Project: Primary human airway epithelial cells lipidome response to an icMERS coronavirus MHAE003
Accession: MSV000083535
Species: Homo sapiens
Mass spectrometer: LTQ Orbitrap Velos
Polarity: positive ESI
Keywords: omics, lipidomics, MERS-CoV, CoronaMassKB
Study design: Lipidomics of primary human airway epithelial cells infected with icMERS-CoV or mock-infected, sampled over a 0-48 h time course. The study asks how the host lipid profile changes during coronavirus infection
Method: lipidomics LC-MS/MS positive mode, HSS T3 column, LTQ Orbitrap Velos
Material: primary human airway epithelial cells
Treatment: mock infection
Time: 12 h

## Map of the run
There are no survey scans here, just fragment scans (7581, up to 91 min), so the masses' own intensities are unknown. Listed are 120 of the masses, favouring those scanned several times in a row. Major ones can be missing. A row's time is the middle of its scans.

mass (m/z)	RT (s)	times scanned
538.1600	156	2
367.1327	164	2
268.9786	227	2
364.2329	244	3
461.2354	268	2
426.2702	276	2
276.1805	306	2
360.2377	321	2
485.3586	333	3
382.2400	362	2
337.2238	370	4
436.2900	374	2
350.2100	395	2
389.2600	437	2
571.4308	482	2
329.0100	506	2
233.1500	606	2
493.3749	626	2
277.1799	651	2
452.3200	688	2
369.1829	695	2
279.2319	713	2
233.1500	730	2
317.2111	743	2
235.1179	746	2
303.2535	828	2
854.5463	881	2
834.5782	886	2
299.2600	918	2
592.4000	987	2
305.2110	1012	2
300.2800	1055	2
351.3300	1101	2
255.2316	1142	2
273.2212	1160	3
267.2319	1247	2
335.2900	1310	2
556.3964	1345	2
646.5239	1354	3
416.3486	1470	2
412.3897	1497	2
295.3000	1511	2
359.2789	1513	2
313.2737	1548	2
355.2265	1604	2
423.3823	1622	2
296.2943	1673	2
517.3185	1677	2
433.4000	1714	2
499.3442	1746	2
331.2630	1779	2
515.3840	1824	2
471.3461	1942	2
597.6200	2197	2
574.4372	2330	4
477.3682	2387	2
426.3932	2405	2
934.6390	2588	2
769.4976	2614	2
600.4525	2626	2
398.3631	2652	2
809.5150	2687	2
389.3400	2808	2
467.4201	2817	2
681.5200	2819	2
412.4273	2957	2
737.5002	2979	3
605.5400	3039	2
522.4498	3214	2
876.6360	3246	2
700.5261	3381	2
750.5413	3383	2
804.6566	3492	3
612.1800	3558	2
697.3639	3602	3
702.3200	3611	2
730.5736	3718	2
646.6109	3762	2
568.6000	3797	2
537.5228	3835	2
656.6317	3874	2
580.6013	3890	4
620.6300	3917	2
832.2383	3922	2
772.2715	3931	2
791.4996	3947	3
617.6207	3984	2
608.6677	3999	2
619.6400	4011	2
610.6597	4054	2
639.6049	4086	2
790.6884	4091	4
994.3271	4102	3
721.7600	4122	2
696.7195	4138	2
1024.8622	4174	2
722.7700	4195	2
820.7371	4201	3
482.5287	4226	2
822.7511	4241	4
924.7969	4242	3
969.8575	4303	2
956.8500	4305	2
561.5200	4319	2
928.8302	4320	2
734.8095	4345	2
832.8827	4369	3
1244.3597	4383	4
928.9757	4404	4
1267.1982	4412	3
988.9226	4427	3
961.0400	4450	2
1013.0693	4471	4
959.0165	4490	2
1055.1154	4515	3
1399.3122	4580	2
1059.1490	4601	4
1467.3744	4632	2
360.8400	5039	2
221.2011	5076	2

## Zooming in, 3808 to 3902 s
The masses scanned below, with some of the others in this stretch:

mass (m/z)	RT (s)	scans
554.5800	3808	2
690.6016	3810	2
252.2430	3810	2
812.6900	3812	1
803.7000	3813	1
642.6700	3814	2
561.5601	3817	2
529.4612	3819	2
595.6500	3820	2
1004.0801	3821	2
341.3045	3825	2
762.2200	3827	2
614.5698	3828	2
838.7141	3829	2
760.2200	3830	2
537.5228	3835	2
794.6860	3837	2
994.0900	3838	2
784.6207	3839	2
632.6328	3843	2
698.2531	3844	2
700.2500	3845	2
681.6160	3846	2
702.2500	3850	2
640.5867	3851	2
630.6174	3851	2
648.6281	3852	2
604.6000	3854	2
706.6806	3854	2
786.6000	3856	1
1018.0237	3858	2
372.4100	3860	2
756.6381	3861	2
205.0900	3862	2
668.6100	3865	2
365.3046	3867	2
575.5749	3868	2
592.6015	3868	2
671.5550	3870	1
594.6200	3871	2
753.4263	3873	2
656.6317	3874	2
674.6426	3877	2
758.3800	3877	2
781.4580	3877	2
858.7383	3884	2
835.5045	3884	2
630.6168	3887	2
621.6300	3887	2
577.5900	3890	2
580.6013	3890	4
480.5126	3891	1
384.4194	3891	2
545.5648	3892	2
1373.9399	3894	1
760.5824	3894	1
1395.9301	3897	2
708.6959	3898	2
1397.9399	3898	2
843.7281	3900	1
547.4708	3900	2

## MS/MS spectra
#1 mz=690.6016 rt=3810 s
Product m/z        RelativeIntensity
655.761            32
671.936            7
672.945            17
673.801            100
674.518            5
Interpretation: Composition C43H80NO5+; not identified further. This scan alone may not settle the call. Some main peaks are unassigned, so the spectrum may be mixed.

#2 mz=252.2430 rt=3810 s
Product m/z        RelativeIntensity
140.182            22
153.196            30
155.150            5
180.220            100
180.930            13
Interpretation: Composition C15H30N3+; not identified further. This scan alone may not settle the call. Some main peaks are unassigned, so the spectrum may be mixed.

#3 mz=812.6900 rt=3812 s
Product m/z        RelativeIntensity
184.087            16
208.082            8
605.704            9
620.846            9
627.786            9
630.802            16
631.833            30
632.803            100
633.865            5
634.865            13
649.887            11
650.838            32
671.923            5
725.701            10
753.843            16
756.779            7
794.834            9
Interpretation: Tentative composition C48H92NO8+. The selected precursor is its M+2 isotope peak.

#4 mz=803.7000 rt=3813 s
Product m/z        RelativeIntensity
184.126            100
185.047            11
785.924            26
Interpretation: C46H96N2O6P+; most likely C46H95N2O6P as [M+H]+. No structure assigned. This scan alone may not settle the call. (p = 0.76)

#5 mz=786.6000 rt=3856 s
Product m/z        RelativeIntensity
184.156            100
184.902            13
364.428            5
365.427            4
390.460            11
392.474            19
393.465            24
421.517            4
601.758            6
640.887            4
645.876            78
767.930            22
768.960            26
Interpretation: Tentative composition C44H85NO8P+. Some main peaks are unassigned, so the spectrum may be mixed.

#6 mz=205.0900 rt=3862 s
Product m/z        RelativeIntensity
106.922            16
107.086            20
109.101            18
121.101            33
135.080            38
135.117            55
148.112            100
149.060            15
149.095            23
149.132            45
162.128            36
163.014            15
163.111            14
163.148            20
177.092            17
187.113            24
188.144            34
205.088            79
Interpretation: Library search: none. No formula scored well. Small ions: 109.101 C8H13+.

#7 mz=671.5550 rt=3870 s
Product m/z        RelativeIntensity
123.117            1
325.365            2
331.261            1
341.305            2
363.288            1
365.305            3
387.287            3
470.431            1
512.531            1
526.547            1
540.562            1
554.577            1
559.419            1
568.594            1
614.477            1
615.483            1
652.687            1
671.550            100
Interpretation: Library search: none. Tentative formulas, best first: C38H75N2O7+ 0.09. Small ions: 123.117 C9H15+.

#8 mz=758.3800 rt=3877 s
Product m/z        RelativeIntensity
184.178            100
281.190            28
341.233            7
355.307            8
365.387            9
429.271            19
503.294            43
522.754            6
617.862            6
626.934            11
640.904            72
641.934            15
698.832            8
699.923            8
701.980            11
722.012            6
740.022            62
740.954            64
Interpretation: Tentative composition C38H56N5O9S+. Some main peaks are unassigned, so the spectrum may be mixed.

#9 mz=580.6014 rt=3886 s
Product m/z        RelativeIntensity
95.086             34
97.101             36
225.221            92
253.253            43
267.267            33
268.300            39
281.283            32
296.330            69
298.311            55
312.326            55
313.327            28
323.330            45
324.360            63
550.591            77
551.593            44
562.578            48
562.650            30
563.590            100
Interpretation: C38H78NO2+; most likely C38H77NO2 as [M+H]+. No structure assigned. This scan alone may not settle the call. (p = 0.85).
Peak assignments:
  m/z 95.086 C7H11+
  m/z 97.101 C7H13+
  m/z 225.221 C15H29O+
  m/z 253.253 C17H33O+
  m/z 267.267 C18H35O+
  m/z 268.300 C18H38N+
  m/z 281.283 C19H37O+
  m/z 296.330 C20H42N+
  m/z 298.311 C19H40NO+
  m/z 312.326 C20H42NO+
  m/z 323.330 C22H43O+
  m/z 550.591 C37H76NO+ (CH2O lost)

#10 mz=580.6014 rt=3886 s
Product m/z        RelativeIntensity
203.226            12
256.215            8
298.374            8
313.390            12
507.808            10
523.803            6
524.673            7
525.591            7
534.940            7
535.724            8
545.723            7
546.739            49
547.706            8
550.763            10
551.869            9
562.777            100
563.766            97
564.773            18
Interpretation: Tentative composition C38H78NO2+. This scan alone may not settle the call.

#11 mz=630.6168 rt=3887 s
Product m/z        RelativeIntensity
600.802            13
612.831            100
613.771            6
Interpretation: Composition C42H80NO2+; not identified further. This scan alone may not settle the call. Some main peaks are unassigned, so the spectrum may be mixed.

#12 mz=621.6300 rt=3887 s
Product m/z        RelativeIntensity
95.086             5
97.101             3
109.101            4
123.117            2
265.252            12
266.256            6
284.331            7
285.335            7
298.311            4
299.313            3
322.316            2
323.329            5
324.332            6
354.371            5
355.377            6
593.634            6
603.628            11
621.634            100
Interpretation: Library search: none. No formula scored well. Mass differences fit CO to 593.634. Small ions: 123.117 C9H15+, 109.101 C8H13+, 97.101 C7H13+, 95.086 C7H11+.

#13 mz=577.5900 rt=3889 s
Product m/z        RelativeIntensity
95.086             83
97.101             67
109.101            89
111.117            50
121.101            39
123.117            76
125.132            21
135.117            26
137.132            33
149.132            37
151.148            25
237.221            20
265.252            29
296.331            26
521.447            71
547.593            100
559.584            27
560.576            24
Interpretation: C39H77O2+; most likely C39H76O2 as [M+H]+. No structure assigned. (p = 0.77).
Peak assignments:
  m/z 95.086 C7H11+
  m/z 97.101 C7H13+
  m/z 109.101 C8H13+
  m/z 111.117 C8H15+
  m/z 121.101 C9H13+
  m/z 123.117 C9H15+
  m/z 125.132 C9H17+
  m/z 135.117 C10H15+
  m/z 137.132 C10H17+
  m/z 149.132 C11H17+
  m/z 151.148 C11H19+
  m/z 237.221 C16H29O+
  m/z 265.252 C18H33O+
  m/z 559.584 C39H75O+ (H2O lost)

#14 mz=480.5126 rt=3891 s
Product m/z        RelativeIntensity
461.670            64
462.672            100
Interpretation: Tentative composition C32H66NO+.

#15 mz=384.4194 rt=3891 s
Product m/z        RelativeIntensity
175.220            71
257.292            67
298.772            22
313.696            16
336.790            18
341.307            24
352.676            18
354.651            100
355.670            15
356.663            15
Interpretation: Composition C25H54NO+; not identified further. This scan alone may not settle the call. Some main peaks are unassigned, so the spectrum may be mixed.

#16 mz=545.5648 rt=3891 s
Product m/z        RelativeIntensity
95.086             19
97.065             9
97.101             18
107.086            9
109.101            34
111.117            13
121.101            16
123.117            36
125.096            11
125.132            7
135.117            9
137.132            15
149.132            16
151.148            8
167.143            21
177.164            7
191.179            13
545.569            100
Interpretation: Tentative composition C38H73O+. This ion alone may not settle the call. (p = 0.53).
Peak assignments:
  m/z 95.086 C7H11+
  m/z 97.065 C6H9O+
  m/z 97.101 C7H13+
  m/z 107.086 C8H11+
  m/z 109.101 C8H13+
  m/z 111.117 C8H15+
  m/z 121.101 C9H13+
  m/z 123.117 C9H15+
  m/z 125.096 C8H13O+
  m/z 125.132 C9H17+
  m/z 135.117 C10H15+
  m/z 137.132 C10H17+
  m/z 149.132 C11H17+
  m/z 151.148 C11H19+
  m/z 167.143 C11H19O+
  m/z 177.164 C13H21+
  m/z 191.179 C14H23+
  m/z 545.569 C38H73O+ (precursor)

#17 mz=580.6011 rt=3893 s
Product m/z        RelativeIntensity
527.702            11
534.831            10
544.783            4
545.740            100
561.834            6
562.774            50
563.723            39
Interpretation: Composition C38H78NO2+; not identified further. This scan alone may not settle the call. Some main peaks are unassigned, so the spectrum may be mixed.

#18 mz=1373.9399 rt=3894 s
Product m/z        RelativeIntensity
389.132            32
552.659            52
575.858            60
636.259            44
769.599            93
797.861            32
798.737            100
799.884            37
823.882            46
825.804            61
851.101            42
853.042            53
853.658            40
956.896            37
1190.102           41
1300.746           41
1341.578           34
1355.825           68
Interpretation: Tentative composition C75H139O17P2+. This ion alone may not settle the call. Some main peaks are unassigned, so the spectrum may be mixed.

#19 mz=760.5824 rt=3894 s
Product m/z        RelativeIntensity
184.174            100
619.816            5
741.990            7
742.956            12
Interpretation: Tentative composition C42H83NO8P+. Some main peaks are unassigned, so the spectrum may be mixed.

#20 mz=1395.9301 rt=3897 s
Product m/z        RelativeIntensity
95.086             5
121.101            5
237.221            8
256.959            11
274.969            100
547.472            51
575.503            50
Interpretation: C75H138NaO17P2+; most likely C75H138O17P2 as [M+Na]+. No structure assigned. (p = 0.82). Class: Glycerophospholipids.
Peak assignments:
  m/z 95.086 C7H11+
  m/z 121.101 C9H13+
  m/z 237.221 C16H29O+
  m/z 256.959 C3H8NaO8P2+
  m/z 274.969 C3H10NaO9P2+

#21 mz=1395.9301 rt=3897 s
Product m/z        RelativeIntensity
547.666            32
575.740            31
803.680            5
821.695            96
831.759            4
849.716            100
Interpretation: Tentative composition C75H138NaO17P2+. This scan alone may not settle the call. Some main peaks are unassigned, so the spectrum may be mixed.

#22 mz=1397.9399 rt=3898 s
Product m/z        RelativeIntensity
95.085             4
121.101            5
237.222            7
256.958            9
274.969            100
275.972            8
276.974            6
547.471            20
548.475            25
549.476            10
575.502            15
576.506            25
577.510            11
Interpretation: Tentative composition C75H138NaO17P2+. The selected precursor is its M+2 isotope peak.

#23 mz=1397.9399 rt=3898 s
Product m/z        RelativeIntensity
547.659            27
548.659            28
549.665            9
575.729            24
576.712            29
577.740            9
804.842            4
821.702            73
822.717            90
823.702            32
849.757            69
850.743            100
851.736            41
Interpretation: Tentative composition C75H138NaO17P2+. The selected precursor is its M+2 isotope peak.

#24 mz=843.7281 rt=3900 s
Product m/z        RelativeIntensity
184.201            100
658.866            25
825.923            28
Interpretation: Tentative composition C49H100N2O6P+. This scan alone may not settle the call. Some main peaks are unassigned, so the spectrum may be mixed.

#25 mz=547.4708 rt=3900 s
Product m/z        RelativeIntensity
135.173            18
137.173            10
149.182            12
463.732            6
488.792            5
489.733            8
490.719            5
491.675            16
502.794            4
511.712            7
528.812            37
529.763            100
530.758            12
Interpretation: Composition C35H63O4+; not identified further. This scan alone may not settle the call.

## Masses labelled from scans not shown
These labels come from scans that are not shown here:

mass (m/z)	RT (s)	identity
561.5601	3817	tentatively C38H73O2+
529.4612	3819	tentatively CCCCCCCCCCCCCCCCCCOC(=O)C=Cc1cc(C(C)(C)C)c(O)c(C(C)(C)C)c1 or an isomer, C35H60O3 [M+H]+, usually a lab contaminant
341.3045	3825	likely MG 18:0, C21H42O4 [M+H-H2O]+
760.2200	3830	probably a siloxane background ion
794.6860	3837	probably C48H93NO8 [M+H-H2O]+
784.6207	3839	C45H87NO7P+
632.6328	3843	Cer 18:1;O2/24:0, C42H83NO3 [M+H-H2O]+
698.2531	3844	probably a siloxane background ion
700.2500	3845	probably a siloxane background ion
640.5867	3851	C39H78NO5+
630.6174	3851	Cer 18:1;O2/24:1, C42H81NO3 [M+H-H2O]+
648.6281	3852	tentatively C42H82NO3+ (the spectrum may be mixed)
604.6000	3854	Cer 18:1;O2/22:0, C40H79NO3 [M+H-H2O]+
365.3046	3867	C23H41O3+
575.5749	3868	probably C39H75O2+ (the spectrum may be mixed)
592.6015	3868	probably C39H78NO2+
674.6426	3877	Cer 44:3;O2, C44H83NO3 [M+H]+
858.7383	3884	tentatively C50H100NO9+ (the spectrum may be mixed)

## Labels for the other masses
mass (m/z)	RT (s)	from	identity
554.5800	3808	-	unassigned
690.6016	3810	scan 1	probably C43H80NO5+ (the spectrum may be mixed)
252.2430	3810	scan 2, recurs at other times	probably C15H30N3+ (the spectrum may be mixed) (perhaps background, or a peak's tail)
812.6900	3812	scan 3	perhaps an isotope peak of C48H92NO8+
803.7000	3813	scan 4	probably C46H95N2O6P [M+H]+
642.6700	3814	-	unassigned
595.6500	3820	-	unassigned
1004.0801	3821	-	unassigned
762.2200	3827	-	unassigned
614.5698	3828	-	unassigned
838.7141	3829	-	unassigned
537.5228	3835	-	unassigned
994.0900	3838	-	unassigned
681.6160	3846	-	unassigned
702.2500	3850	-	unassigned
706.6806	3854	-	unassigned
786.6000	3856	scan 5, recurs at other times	tentatively C44H85NO8P+ (the spectrum may be mixed) (perhaps background, or a peak's tail)
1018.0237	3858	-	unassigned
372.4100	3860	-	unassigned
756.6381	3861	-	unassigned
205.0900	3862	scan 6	unassigned
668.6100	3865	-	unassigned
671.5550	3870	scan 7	unassigned
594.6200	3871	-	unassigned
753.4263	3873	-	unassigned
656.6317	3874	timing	probably [M+H-H2O]+ of the molecule that gives 674.6426 (Cer 44:3;O2)
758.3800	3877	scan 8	tentatively C38H56N5O9S+ (the spectrum may be mixed)
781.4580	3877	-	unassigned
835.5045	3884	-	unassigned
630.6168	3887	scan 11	probably C42H80NO2+ (the spectrum may be mixed)
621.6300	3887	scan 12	unassigned
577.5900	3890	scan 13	probably C39H76O2 [M+H]+
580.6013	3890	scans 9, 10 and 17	probably C38H77NO2 [M+H]+
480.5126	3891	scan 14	tentatively C32H66NO+
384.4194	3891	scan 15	probably C25H54NO+ (the spectrum may be mixed)
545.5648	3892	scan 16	tentatively C38H73O+
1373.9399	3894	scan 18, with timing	probably [M+H]+ of the molecule that gives 1395.9301 (C75H138O17P2)
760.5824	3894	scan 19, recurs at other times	tentatively C42H83NO8P+ (the spectrum may be mixed) (perhaps background, or a peak's tail)
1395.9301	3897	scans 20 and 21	probably C75H138O17P2 [M+Na]+
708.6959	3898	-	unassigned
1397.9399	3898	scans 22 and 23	perhaps an isotope peak of C75H138NaO17P2+
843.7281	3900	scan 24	tentatively C49H100N2O6P+ (the spectrum may be mixed)
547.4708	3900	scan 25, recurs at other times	probably C35H63O4+ (perhaps background, or a peak's tail)

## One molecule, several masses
- At 3877 s, 2 masses probably come from one molecule, Cer 44:3;O2 (C44H83NO3): 674.6426 [M+H]+ and 656.6317 [M+H-H2O]+.
- At 3897 s, 2 masses probably come from one molecule, C75H138O17P2: 1395.9301 [M+Na]+ and 1373.9399 [M+H]+.